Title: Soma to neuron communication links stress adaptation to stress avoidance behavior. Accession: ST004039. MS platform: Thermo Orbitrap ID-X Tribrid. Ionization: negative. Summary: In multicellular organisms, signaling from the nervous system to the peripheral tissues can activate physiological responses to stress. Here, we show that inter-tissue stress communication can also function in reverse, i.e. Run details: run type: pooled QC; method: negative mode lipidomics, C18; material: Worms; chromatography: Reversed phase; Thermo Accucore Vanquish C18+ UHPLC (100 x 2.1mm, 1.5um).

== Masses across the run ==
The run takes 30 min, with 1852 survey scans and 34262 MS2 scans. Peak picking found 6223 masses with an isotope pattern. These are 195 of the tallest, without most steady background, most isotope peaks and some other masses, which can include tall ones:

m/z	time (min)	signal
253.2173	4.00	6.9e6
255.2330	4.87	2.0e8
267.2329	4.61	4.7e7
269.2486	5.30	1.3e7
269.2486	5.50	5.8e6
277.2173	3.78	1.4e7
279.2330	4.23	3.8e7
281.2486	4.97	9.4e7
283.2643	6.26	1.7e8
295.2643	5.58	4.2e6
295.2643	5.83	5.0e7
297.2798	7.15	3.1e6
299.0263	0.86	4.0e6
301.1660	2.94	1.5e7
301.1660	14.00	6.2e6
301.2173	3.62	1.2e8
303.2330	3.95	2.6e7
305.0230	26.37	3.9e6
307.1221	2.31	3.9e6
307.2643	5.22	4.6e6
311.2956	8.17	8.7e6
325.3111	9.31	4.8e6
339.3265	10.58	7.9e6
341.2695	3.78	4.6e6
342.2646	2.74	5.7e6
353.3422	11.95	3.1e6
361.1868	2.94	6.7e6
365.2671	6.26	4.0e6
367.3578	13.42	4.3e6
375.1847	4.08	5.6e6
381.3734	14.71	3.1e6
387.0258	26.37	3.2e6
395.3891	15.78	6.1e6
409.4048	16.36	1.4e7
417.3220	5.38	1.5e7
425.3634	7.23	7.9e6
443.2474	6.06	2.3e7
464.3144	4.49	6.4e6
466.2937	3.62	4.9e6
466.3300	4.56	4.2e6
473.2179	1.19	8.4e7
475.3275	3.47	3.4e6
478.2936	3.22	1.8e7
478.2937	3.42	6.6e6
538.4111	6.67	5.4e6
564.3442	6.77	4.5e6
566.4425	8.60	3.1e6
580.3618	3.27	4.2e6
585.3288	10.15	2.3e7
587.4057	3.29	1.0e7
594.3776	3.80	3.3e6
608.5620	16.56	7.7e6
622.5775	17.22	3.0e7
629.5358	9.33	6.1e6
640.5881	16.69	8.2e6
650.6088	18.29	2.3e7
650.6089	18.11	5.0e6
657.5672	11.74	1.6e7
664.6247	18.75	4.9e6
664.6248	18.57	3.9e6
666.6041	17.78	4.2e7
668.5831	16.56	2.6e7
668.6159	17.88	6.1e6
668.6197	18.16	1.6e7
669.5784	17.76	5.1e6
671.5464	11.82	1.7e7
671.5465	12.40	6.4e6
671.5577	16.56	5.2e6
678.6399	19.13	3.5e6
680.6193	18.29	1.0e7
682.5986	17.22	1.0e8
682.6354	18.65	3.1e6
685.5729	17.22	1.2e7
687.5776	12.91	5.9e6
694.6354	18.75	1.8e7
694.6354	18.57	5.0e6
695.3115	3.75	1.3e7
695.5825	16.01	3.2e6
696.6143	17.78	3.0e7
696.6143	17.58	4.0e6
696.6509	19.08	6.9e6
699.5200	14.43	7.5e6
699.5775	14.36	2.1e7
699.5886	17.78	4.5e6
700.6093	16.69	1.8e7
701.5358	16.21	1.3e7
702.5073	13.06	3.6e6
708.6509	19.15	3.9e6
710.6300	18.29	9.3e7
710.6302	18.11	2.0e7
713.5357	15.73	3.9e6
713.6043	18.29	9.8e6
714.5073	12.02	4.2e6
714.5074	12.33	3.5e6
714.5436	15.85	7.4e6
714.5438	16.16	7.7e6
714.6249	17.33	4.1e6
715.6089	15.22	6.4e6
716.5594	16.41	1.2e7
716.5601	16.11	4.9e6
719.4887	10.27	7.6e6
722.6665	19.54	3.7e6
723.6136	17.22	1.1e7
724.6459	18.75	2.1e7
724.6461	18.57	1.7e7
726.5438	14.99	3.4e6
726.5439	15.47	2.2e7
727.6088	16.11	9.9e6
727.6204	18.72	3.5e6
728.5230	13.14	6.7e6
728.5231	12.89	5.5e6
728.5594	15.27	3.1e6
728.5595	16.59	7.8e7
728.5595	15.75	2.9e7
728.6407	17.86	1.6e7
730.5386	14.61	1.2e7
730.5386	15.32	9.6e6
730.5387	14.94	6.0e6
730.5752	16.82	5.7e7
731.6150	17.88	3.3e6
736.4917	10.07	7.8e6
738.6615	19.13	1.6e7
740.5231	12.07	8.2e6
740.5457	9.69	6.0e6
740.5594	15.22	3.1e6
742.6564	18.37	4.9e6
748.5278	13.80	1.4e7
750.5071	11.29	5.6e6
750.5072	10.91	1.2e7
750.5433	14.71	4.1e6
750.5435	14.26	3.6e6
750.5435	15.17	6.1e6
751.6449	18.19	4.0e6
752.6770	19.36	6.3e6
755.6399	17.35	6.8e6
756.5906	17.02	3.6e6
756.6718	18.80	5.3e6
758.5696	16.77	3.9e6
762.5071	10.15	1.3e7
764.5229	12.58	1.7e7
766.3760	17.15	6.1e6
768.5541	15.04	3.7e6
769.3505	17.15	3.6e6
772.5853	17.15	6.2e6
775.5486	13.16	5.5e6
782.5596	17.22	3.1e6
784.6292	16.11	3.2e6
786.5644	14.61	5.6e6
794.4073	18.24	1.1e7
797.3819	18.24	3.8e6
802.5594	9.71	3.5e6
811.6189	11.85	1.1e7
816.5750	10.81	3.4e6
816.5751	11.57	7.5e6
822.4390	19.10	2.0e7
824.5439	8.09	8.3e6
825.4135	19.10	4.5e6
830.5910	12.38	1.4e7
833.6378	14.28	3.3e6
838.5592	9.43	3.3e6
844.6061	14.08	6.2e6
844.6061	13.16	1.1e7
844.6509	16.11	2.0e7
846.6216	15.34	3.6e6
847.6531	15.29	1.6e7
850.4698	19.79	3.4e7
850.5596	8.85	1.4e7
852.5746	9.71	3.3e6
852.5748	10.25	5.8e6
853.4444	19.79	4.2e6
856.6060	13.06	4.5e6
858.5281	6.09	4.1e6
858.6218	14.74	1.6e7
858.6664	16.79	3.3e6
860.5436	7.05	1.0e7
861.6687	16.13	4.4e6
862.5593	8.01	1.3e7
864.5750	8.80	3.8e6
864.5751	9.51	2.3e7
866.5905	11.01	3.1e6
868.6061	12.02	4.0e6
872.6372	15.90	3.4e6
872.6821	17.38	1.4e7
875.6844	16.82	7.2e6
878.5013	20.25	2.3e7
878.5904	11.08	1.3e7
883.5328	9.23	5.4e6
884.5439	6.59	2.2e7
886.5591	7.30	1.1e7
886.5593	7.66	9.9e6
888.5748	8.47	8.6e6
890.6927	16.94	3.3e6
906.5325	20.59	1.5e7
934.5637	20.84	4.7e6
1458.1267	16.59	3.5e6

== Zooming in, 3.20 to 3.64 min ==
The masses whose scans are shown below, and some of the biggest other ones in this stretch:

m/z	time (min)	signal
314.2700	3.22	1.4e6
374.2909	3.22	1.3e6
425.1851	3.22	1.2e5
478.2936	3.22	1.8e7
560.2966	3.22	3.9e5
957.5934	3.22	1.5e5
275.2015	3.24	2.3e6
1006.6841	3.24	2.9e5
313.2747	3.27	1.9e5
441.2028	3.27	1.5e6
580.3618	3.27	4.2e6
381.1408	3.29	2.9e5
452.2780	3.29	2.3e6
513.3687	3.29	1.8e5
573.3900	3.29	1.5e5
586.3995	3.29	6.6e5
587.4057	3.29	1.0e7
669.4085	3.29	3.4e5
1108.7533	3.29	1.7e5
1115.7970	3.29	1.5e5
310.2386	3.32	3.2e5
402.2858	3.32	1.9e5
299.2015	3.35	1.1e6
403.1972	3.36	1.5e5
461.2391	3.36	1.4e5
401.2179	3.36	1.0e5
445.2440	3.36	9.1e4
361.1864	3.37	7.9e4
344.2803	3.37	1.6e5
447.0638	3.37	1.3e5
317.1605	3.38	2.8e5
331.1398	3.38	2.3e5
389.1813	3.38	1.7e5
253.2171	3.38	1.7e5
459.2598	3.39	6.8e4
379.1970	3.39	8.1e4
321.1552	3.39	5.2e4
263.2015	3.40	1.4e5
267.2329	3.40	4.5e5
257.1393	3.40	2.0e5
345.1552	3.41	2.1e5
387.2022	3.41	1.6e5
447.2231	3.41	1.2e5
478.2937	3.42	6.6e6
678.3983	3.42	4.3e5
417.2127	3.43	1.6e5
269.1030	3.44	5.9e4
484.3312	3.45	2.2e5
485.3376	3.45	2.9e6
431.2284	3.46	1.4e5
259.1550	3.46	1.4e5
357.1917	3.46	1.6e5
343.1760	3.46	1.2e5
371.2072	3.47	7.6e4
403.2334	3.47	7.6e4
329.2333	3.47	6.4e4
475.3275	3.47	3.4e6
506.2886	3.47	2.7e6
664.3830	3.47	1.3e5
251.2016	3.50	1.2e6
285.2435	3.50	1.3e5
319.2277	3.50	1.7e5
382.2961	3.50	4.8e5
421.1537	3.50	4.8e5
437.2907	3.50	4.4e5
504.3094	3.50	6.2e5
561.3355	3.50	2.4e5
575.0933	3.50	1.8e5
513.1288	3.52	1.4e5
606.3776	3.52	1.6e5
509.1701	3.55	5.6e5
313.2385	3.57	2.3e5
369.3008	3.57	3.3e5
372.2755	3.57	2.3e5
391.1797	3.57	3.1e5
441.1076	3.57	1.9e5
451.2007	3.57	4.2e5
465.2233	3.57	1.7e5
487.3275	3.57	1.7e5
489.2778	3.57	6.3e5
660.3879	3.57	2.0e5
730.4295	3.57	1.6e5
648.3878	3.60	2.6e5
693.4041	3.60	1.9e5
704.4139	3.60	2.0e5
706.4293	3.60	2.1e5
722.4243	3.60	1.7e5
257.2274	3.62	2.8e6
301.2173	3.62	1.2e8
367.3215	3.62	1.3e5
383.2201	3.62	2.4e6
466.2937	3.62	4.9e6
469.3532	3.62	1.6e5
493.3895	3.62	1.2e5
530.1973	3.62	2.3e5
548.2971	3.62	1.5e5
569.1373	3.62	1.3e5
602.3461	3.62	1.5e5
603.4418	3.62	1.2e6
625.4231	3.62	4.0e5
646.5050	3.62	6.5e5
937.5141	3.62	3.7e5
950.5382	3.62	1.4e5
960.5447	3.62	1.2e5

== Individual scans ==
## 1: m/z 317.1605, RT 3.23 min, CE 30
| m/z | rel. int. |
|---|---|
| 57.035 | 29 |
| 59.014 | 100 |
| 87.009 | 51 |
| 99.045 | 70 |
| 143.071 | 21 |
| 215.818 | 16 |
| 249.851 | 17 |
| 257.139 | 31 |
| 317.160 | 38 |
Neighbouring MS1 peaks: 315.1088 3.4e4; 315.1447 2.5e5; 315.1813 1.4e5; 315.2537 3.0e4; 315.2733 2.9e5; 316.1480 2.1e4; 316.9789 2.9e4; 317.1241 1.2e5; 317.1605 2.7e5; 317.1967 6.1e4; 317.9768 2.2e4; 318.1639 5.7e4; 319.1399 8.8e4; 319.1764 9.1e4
Composition C15H25O7-; not identified further.
Peaks:
317.160 C15H25O7- (precursor)
257.139 C13H21O5-
143.071 C7H11O3-
99.045 C5H7O2-
87.009 C3H3O3-
59.014 C2H3O2-
57.035 C3H5O-

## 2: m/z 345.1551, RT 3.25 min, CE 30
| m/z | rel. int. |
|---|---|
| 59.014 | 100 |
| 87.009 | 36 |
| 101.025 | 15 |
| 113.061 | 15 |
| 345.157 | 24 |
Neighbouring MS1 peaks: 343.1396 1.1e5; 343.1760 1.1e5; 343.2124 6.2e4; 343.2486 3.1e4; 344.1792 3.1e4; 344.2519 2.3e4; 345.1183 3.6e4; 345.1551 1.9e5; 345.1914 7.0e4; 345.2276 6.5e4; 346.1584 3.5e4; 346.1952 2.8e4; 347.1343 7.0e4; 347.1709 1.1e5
Composition C16H25O8-; not identified further.
Peaks:
345.157 C16H25O8- (precursor)
113.061 C6H9O2-
101.025 C4H5O3-
87.009 C3H3O3-
59.014 C2H3O2-

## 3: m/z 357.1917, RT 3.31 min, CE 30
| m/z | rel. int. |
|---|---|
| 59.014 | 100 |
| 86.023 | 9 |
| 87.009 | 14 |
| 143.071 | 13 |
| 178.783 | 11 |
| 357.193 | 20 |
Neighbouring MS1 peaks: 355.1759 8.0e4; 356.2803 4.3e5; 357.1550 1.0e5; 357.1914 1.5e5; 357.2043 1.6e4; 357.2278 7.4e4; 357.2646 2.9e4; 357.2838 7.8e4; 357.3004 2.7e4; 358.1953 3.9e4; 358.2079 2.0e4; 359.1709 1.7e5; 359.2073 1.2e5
Composition C18H29O7-; not identified further.
Peaks:
357.193 C18H29O7- (precursor)
143.071 C7H11O3-
87.009 C3H3O3-
59.014 C2H3O2-

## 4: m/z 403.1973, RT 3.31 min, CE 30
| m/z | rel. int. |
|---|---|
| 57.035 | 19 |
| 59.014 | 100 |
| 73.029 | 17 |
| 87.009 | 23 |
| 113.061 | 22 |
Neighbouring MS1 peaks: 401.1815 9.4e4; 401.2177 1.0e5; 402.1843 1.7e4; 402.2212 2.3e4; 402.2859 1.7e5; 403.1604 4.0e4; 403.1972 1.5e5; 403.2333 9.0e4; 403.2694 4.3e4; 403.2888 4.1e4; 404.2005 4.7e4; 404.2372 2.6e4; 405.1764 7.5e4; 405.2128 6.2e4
Composition C19H31O9-; not identified further.
Peaks:
113.061 C6H9O2-
87.009 C3H3O3-
73.029 C3H5O2-
59.014 C2H3O2-
57.035 C3H5O-

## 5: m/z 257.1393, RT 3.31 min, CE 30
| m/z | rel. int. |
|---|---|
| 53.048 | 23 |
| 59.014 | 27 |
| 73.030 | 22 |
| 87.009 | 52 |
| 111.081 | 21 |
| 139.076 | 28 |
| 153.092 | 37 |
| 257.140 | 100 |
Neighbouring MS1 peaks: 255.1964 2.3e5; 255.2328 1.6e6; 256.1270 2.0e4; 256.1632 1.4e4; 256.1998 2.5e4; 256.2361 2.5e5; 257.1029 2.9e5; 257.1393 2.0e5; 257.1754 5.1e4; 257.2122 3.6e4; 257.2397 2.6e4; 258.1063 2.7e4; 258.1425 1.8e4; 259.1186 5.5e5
Composition C13H21O5-; not identified further.
Peaks:
257.140 C13H21O5- (precursor)
153.092 C9H13O2-
139.076 C8H11O2-
111.081 C7H11O-
87.009 C3H3O3-
73.030 C3H5O2-
59.014 C2H3O2-

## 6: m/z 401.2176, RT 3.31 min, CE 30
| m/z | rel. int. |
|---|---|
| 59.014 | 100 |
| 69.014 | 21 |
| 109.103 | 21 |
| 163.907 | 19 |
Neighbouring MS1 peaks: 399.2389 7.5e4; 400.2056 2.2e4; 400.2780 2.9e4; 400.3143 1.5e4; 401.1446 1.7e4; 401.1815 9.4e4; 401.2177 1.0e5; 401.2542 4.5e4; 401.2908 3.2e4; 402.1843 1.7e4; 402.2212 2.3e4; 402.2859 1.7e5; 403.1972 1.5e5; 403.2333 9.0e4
Composition C20H33O8-; not identified further.
Peaks:
109.103 C8H13-
59.014 C2H3O2-

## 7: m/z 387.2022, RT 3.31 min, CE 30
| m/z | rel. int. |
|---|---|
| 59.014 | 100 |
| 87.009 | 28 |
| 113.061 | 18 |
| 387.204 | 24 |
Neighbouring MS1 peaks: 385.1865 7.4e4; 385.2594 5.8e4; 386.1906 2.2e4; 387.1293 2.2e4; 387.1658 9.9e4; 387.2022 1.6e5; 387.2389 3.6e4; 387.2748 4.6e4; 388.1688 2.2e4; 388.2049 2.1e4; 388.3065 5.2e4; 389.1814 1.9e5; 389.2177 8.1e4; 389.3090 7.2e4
Composition C19H31O8-; not identified further.
Peaks:
387.204 C19H31O8- (precursor)
113.061 C6H9O2-
87.009 C3H3O3-
59.014 C2H3O2-

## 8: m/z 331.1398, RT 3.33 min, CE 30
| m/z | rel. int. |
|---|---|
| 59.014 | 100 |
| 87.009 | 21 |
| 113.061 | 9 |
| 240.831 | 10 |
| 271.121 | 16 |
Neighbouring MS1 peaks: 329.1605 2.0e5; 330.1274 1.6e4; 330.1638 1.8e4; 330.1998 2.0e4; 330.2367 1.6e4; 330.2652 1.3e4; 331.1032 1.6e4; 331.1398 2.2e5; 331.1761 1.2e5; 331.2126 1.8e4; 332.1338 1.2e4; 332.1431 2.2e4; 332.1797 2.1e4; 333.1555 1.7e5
Composition C15H23O8-; not identified further.
Peaks:
113.061 C6H9O2-
87.009 C3H3O3-
59.014 C2H3O2-

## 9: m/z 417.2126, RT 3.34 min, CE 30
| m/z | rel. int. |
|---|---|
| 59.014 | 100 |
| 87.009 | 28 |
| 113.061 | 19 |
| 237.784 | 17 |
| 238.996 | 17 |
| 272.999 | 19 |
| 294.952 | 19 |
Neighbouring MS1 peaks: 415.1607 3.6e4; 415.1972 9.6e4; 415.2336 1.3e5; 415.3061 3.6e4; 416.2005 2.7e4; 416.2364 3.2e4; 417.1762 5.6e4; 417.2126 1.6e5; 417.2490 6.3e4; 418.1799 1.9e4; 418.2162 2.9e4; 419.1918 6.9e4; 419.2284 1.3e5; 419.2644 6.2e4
Composition C20H33O9-; not identified further.
Peaks:
113.061 C6H9O2-
87.009 C3H3O3-
59.014 C2H3O2-

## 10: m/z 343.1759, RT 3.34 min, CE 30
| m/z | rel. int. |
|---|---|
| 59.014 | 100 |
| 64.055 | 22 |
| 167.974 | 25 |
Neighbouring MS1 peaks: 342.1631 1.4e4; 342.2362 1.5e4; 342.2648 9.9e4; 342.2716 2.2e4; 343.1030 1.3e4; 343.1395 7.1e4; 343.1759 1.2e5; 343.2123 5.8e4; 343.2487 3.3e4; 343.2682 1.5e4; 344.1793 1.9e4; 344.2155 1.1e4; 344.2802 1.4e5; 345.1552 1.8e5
Composition C17H27O7-; not identified further.
Peaks:
59.014 C2H3O2-

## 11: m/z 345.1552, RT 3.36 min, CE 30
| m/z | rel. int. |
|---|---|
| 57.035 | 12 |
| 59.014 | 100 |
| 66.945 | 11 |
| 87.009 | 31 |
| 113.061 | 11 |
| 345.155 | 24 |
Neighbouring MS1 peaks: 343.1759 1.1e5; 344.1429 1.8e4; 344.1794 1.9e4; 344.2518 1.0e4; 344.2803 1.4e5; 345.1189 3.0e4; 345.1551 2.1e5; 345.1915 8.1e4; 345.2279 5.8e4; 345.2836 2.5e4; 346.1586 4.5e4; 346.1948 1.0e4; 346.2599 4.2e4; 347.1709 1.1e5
Composition C16H25O8-; not identified further.
Peaks:
345.155 C16H25O8- (precursor)
113.061 C6H9O2-
87.009 C3H3O3-
59.014 C2H3O2-
57.035 C3H5O-

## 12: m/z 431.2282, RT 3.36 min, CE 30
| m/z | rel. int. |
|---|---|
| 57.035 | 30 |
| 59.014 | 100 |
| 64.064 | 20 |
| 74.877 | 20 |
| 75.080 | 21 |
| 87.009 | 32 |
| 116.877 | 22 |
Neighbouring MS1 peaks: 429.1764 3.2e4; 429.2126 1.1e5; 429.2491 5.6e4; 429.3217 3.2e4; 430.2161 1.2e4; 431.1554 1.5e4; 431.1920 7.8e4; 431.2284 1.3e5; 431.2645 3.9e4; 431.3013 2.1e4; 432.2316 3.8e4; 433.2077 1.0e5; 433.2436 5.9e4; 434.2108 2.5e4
Composition C21H35O9-; not identified further.
Peaks:
87.009 C3H3O3-
59.014 C2H3O2-
57.035 C3H5O-

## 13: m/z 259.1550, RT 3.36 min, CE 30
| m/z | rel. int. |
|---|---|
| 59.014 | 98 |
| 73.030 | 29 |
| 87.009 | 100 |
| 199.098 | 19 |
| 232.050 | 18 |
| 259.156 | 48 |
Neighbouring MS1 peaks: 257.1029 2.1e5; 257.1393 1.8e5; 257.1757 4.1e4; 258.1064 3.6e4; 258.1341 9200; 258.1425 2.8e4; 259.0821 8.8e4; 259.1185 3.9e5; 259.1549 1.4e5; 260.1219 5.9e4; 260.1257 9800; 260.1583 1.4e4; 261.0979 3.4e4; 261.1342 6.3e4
Composition C13H23O5-; not identified further.
Peaks:
259.156 C13H23O5- (precursor)
199.098 C10H15O4-
87.009 C3H3O3-
73.030 C3H5O2-
59.014 C2H3O2-

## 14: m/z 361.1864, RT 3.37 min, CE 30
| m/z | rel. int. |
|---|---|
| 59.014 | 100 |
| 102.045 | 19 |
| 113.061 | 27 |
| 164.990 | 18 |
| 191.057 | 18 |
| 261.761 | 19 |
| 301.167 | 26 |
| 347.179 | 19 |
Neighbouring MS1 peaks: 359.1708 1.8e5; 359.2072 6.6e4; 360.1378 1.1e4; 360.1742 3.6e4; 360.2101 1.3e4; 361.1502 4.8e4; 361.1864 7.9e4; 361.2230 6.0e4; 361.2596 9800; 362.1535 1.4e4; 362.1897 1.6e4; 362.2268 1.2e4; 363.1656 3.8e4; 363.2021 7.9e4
Composition C17H29O8-; not identified further.
Peaks:
301.167 C15H25O6-
113.061 C6H9O2-
59.014 C2H3O2-

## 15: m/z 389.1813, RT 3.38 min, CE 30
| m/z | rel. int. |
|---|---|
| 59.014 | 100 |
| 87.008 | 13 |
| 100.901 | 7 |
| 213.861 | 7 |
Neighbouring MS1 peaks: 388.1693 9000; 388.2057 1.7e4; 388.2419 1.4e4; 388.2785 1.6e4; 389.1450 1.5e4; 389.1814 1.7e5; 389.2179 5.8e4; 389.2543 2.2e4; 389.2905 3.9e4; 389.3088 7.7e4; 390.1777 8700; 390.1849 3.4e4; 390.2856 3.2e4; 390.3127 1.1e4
Composition C18H29O9-; not identified further.
Peaks:
87.008 C3H3O3-
59.014 C2H3O2-

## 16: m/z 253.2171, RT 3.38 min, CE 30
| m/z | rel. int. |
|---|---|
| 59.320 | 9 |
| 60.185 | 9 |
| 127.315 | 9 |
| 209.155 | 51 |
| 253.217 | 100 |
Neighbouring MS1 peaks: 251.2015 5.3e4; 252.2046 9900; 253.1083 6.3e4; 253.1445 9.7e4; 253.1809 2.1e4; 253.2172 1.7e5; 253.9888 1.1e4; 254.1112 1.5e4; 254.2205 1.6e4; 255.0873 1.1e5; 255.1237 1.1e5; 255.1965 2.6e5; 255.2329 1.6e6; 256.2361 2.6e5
Composition C16H29O2-; not identified further. A better scan would help confirm this. The spectrum may be mixed.
Peaks:
253.217 C16H29O2- (precursor)
209.155 C13H21O2-

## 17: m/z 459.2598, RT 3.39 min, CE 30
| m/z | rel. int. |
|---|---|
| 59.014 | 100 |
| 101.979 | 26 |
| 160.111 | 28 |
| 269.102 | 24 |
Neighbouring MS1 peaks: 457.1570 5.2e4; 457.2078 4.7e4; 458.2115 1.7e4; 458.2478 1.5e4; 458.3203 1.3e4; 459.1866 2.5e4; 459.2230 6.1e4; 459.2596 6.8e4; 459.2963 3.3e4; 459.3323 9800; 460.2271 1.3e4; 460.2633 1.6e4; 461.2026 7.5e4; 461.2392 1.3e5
Best ion formula, uncertain: C23H39O9-. A better scan would help confirm this. The spectrum may be mixed.
Peaks:
59.014 C2H3O2-

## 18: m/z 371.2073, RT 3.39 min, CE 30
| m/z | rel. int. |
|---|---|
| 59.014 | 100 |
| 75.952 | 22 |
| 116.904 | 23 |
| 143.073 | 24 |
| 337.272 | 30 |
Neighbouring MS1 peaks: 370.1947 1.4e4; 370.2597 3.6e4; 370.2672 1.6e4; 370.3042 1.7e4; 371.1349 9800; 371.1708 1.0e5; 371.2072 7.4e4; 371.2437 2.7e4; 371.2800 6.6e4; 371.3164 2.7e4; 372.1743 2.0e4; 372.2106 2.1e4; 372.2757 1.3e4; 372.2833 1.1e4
Best ion formula, uncertain: C19H31O7-. The spectrum may be mixed.
Peaks:
59.014 C2H3O2-

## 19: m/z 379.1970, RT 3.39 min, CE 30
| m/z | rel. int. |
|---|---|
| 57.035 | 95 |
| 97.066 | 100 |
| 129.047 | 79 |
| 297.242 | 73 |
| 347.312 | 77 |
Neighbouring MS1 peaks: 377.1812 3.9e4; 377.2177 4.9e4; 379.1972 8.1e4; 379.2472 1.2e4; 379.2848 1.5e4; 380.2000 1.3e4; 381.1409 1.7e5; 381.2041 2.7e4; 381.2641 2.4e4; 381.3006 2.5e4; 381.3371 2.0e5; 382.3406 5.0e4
Best ion formula, uncertain: C17H31O9-. Much of the strong signal is not assigned to this ion.

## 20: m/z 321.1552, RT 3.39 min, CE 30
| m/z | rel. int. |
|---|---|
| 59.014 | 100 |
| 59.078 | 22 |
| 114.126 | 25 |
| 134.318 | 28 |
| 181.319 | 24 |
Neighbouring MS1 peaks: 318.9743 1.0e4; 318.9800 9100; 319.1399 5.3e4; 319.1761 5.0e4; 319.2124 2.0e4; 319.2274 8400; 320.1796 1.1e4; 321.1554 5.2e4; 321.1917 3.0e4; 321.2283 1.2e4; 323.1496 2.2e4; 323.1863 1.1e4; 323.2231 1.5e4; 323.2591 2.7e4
Composition C14H25O8-; not identified further.
Peaks:
59.014 C2H3O2-

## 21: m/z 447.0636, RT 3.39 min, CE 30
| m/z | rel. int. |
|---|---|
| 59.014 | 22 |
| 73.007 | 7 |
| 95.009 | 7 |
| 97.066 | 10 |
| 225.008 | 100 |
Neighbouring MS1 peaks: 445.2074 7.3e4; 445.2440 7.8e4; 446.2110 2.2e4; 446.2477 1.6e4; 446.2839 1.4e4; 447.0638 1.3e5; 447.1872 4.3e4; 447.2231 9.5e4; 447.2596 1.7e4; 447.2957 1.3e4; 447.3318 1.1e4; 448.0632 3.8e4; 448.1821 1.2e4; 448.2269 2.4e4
No confident formula. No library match. The spectrum may be mixed.

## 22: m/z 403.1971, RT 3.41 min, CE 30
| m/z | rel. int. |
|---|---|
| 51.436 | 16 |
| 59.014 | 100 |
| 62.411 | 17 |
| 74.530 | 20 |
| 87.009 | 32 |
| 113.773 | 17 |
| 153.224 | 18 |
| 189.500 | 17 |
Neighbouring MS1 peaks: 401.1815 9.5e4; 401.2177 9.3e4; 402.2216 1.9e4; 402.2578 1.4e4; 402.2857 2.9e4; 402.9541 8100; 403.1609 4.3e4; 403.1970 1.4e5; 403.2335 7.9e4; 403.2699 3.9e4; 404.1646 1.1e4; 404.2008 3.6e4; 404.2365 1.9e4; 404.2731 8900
Composition C19H31O9-; not identified further. A better scan would help confirm this. The spectrum may be mixed.
Peaks:
87.009 C3H3O3-
59.014 C2H3O2-

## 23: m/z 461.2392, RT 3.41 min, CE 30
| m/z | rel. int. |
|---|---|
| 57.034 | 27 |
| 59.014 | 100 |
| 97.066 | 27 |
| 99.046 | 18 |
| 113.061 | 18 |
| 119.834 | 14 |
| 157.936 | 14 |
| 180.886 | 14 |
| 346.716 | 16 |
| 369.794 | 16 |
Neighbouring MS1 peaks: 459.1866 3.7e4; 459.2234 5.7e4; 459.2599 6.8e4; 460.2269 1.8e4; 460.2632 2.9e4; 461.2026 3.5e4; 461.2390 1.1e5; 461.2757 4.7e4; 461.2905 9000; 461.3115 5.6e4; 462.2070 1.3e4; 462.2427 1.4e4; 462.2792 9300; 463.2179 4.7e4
Best ion formula, uncertain: C22H37O10-. The spectrum may be mixed.
Peaks:
113.061 C6H9O2-
99.046 C5H7O2-
97.066 C6H9O-
59.014 C2H3O2-
57.034 C3H5O-

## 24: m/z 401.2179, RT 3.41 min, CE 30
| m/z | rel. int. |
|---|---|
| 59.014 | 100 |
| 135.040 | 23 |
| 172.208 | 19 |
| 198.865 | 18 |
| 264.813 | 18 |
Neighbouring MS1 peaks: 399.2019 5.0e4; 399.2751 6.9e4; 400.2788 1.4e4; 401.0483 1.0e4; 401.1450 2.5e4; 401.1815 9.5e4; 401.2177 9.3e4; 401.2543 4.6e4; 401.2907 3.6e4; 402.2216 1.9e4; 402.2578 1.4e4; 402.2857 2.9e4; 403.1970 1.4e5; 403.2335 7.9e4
Best ion formula, uncertain: C20H33O8-. The spectrum may be mixed.
Peaks:
59.014 C2H3O2-

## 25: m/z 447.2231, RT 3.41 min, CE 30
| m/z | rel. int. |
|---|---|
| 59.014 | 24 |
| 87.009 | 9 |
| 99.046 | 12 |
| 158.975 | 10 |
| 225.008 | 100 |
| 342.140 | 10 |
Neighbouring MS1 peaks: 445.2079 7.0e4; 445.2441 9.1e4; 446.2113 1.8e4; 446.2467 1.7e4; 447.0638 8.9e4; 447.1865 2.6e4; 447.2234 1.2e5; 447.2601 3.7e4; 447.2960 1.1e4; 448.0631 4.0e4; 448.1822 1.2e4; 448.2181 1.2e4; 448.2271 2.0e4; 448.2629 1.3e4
Best ion formula, uncertain: C21H35O10-. A better scan would help confirm this. Much of the strong signal is not assigned to this ion. The spectrum may be mixed.

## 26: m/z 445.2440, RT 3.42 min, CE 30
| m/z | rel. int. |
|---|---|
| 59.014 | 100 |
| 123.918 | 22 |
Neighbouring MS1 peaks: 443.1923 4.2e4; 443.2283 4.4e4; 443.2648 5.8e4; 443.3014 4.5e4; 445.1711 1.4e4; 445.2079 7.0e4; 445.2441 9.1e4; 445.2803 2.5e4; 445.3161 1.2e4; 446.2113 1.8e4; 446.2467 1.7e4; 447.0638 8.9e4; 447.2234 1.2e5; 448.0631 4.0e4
Best ion formula, uncertain: C22H37O9-. A better scan would help confirm this. The spectrum may be mixed.
Peaks:
59.014 C2H3O2-

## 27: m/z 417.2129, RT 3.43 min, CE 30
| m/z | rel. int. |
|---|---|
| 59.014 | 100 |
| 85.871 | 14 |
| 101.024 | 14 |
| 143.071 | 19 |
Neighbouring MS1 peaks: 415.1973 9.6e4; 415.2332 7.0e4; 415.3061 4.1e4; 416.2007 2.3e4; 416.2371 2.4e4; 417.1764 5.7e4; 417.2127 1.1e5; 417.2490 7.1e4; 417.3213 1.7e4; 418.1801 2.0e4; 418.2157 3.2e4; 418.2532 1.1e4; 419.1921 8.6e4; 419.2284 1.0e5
Best ion formula, uncertain: C20H33O9-. The spectrum may be mixed.
Peaks:
143.071 C7H11O3-
101.024 C4H5O3-
59.014 C2H3O2-

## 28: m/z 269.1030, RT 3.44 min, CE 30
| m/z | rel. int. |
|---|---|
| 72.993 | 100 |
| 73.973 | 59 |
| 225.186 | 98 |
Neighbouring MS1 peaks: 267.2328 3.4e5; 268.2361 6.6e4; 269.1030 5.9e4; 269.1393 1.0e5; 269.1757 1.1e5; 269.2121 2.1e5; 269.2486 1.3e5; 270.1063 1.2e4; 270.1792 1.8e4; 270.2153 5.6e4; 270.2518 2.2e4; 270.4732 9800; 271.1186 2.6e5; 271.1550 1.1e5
Best ion formula, uncertain: C13H17O6-. A better scan would help confirm this. The spectrum may be mixed.

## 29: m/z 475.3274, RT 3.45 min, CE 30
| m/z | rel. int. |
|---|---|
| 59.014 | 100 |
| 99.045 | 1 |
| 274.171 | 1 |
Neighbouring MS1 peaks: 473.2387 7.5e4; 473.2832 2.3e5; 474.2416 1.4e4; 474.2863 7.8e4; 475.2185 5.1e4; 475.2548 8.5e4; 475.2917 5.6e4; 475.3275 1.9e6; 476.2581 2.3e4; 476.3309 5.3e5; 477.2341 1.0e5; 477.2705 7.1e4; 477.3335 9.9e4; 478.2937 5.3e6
Best ion formula, uncertain: C25H47O8-. A better scan would help confirm this.
Peaks:
59.014 C2H3O2-

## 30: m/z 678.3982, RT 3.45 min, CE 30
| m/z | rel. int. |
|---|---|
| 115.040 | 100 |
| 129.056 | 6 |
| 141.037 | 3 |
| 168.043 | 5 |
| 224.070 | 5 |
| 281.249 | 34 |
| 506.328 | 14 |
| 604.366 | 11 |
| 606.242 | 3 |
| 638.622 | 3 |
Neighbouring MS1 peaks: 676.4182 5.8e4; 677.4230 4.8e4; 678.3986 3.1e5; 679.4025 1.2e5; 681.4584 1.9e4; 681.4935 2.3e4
Likely formula C31H58NO9P ([M+CH3COO]-, ion C33H61NO11P-). Class: Glycerophospholipids.
Peaks:
281.249 C18H33O2-
224.070 C7H15NO5P-
168.043 C4H11NO4P-
129.056 C6H9O3-
115.040 C5H7O3-

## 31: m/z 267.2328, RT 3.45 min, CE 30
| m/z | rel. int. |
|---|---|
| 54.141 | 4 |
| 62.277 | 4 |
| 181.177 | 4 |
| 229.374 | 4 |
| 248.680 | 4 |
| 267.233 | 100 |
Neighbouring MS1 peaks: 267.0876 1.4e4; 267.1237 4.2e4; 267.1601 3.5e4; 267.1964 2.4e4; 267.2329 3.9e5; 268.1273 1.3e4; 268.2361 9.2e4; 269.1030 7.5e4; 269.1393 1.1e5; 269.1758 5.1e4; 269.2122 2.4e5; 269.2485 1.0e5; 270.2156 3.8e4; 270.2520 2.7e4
Best ion formula, uncertain: C17H31O2-. A better scan would help confirm this.

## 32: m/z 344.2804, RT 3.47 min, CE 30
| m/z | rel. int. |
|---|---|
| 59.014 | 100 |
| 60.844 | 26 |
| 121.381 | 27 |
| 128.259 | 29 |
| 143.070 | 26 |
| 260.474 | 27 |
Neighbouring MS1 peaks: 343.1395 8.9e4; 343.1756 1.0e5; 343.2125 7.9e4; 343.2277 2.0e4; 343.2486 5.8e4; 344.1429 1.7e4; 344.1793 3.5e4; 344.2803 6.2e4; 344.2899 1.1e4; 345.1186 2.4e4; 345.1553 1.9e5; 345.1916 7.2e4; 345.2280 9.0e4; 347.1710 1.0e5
Composition C19H38NO4-; not identified further. A better scan would help confirm this. The spectrum may be mixed.
Peaks:
143.070 C7H11O3-
59.014 C2H3O2-

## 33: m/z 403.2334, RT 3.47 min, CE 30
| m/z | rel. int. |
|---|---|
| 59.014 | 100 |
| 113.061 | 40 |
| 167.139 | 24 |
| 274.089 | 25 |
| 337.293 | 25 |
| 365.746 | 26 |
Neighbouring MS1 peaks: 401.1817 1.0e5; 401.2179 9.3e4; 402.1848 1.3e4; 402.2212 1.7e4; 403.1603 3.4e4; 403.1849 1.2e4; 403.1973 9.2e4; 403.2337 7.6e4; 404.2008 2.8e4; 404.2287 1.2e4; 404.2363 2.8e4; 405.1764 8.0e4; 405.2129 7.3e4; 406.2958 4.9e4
Best ion formula, uncertain: C20H35O8-. The spectrum may be mixed.
Peaks:
113.061 C6H9O2-
59.014 C2H3O2-

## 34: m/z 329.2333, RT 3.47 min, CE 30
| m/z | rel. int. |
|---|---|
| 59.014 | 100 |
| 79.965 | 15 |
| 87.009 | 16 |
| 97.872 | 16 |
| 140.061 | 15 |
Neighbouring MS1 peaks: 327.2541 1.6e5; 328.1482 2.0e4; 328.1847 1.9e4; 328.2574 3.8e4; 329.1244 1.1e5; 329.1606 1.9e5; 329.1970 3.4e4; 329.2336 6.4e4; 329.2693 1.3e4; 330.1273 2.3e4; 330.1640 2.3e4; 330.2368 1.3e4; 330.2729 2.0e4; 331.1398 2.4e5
Best ion formula, uncertain: C18H33O5-. The spectrum may be mixed.
Peaks:
87.009 C3H3O3-
59.014 C2H3O2-

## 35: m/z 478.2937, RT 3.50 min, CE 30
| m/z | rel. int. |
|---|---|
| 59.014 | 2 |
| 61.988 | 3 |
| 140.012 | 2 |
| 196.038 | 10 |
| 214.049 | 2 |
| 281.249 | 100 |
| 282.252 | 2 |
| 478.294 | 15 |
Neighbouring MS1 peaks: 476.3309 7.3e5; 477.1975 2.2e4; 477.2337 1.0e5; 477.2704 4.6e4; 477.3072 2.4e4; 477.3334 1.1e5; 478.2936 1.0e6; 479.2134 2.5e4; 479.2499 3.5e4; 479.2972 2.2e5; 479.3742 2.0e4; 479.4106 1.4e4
Level 3: LPE 18:1 | C23H46NO7P | [M-H]-.
Peaks:
478.294 C23H45NO7P- (precursor)
281.249 C18H33O2-
196.038 C5H11NO5P-

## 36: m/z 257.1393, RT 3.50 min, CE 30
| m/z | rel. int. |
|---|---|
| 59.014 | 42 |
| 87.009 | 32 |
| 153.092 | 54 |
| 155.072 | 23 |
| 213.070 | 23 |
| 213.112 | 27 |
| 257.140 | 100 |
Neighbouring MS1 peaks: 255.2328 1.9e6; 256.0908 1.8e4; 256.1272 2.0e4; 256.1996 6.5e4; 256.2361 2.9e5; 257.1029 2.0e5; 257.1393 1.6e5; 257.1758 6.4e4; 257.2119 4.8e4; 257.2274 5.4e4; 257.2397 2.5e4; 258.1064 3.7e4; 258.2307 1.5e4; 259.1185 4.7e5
Composition C13H21O5-; not identified further.
Peaks:
257.140 C13H21O5- (precursor)
153.092 C9H13O2-
87.009 C3H3O3-
59.014 C2H3O2-

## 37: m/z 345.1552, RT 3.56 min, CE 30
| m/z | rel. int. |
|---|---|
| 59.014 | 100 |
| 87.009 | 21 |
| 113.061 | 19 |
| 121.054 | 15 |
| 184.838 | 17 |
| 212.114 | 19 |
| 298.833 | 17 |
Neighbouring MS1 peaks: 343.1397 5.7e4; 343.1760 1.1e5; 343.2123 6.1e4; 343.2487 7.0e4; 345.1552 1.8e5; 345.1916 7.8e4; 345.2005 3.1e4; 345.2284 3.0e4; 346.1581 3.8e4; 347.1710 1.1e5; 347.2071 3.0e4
Composition C16H25O8-; not identified further.
Peaks:
113.061 C6H9O2-
87.009 C3H3O3-
59.014 C2H3O2-

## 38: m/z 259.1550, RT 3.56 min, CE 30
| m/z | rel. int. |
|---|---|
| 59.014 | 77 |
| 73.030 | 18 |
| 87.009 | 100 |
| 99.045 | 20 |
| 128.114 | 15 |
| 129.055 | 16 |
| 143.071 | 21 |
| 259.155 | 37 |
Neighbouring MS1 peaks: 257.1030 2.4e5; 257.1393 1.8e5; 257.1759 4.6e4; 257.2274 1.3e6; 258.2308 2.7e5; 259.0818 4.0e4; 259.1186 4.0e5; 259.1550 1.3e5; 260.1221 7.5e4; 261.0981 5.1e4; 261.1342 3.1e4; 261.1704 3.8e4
Composition C13H23O5-; not identified further.
Peaks:
259.155 C13H23O5- (precursor)
143.071 C7H11O3-
129.055 C6H9O3-
99.045 C5H7O2-
87.009 C3H3O3-
73.030 C3H5O2-
59.014 C2H3O2-

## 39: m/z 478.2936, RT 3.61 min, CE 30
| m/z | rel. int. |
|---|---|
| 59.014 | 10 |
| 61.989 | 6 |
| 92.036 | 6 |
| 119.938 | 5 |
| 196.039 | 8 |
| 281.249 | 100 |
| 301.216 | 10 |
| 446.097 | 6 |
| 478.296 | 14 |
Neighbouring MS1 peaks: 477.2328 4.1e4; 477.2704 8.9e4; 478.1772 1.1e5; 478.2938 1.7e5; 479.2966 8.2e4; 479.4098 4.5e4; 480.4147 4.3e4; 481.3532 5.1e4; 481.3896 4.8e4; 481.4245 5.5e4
Lipid: LPE 18:1 (C23H46NO7P, [M-H]-). Double-bond position and branching are not determined.
Peaks:
478.296 C23H45NO7P- (precursor)
281.249 C18H33O2-
92.036 C2H6NO3-
59.014 C2H3O2-

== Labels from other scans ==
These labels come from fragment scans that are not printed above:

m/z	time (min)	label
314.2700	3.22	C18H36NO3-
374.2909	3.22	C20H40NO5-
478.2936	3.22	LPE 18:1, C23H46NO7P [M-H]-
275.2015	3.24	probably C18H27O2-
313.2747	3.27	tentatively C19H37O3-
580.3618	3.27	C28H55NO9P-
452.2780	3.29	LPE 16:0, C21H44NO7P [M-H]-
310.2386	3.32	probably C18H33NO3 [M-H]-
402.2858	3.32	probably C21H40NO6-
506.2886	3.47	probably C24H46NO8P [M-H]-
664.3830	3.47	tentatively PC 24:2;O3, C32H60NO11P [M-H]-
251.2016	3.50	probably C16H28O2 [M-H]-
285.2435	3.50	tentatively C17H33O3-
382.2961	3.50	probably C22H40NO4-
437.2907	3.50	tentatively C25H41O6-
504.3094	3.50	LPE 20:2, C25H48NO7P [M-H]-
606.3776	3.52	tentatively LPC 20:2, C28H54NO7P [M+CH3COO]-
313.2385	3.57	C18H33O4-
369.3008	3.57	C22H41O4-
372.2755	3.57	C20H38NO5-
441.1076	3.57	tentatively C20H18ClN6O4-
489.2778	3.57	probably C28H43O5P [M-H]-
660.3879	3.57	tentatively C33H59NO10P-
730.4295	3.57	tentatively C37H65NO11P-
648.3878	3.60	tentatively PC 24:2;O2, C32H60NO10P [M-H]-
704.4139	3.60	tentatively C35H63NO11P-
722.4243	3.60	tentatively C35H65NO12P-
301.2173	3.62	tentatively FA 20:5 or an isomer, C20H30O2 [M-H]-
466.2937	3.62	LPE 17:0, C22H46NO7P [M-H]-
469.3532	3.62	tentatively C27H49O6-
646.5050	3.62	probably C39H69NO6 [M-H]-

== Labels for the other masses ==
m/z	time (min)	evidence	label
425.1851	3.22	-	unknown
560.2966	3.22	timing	probably [M-H+CH3COONa]- of the molecule that gives 478.2936 (LPE 18:1)
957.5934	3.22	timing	probably [2M-H]- of the molecule that gives 478.2936 (LPE 18:1)
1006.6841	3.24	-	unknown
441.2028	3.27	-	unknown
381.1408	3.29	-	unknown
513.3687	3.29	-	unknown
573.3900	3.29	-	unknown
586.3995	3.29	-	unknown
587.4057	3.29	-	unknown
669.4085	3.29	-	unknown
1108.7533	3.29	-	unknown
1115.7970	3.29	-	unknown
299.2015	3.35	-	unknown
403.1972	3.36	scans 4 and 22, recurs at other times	C19H31O9- (perhaps background, or a peak's tail)
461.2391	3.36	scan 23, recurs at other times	tentatively C22H37O10- (the spectrum may be mixed) (perhaps background, or a peak's tail)
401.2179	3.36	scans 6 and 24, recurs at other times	C20H33O8- (perhaps background, or a peak's tail)
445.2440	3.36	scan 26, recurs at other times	tentatively C22H37O9- (the spectrum may be mixed) (perhaps background, or a peak's tail)
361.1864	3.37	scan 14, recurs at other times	C17H29O8- (perhaps background, or a peak's tail)
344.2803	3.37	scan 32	probably C19H38NO4- (the spectrum may be mixed)
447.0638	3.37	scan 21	unknown
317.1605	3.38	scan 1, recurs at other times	C15H25O7- (perhaps background, or a peak's tail)
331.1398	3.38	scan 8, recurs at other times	C15H23O8- (perhaps background, or a peak's tail)
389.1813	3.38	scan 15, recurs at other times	C18H29O9- (perhaps background, or a peak's tail)
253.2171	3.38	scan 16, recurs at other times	probably C16H29O2- (the spectrum may be mixed) (perhaps background, or a peak's tail)
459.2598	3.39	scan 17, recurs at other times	tentatively C23H39O9- (the spectrum may be mixed) (perhaps background, or a peak's tail)
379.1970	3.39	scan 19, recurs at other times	tentatively C17H31O9- (the spectrum may be mixed) (perhaps background, or a peak's tail)
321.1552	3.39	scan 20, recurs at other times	C14H25O8- (perhaps background, or a peak's tail)
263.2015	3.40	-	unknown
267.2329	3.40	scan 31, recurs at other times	tentatively C17H31O2- (perhaps background, or a peak's tail)
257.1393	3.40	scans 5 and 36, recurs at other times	C13H21O5- (perhaps background, or a peak's tail)
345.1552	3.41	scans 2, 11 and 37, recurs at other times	C16H25O8- (perhaps background, or a peak's tail)
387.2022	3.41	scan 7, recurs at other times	C19H31O8- (perhaps background, or a peak's tail)
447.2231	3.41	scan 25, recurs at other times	tentatively C21H35O10- (the spectrum may be mixed) (perhaps background, or a peak's tail)
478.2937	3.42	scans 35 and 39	LPE 18:1, C23H46NO7P [M-H]-
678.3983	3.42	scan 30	probably C31H58NO9P [M+CH3COO]-
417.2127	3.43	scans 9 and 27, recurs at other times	C20H33O9- (perhaps background, or a peak's tail)
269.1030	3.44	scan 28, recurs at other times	tentatively C13H17O6- (the spectrum may be mixed) (perhaps background, or a peak's tail)
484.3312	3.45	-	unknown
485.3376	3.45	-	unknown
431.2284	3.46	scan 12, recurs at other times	C21H35O9- (perhaps background, or a peak's tail)
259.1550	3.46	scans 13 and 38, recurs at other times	C13H23O5- (perhaps background, or a peak's tail)
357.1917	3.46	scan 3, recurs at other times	C18H29O7- (perhaps background, or a peak's tail)
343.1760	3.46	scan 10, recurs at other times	C17H27O7- (perhaps background, or a peak's tail)
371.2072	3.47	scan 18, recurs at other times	tentatively C19H31O7- (the spectrum may be mixed) (perhaps background, or a peak's tail)
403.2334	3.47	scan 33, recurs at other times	tentatively C20H35O8- (the spectrum may be mixed) (perhaps background, or a peak's tail)
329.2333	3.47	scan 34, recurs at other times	tentatively C18H33O5- (the spectrum may be mixed) (perhaps background, or a peak's tail)
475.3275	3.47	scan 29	tentatively C25H47O8-
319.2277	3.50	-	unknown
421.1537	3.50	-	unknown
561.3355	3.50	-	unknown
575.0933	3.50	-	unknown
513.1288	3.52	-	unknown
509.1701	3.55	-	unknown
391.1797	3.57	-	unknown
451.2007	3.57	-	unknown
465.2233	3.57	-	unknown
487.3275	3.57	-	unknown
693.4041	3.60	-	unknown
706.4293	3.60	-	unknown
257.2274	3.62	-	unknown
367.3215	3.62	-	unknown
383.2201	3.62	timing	probably [M-H+CH3COONa]- of the molecule that gives 301.2173 (tentatively FA 20:5 or an isomer)
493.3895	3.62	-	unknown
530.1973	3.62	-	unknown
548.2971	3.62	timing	probably [M-H+CH3COONa]- of the molecule that gives 466.2937 (LPE 17:0)
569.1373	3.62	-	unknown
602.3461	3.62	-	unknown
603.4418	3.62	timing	probably [2M-H]- of the molecule that gives 301.2173 (tentatively FA 20:5 or an isomer)
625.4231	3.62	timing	probably [2M+Na-2H]- of the molecule that gives 301.2173 (tentatively FA 20:5 or an isomer)
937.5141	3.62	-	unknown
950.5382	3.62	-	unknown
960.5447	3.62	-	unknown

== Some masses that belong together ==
- At 3.22 min, 3 masses probably come from one molecule, LPE 18:1 (C23H46NO7P): 478.2936 [M-H]-, 560.2966 [M-H+CH3COONa]- and 957.5934 [2M-H]-.
- At 3.62 min, 2 masses probably come from one molecule, LPE 17:0 (C22H46NO7P): 466.2937 [M-H]- and 548.2971 [M-H+CH3COONa]-.
- At 3.62 min, 4 masses probably come from one molecule, tentatively FA 20:5 or an isomer (C20H30O2): 301.2173 [M-H]-, 383.2201 [M-H+CH3COONa]-, 603.4418 [2M-H]- and 625.4231 [2M+Na-2H]-.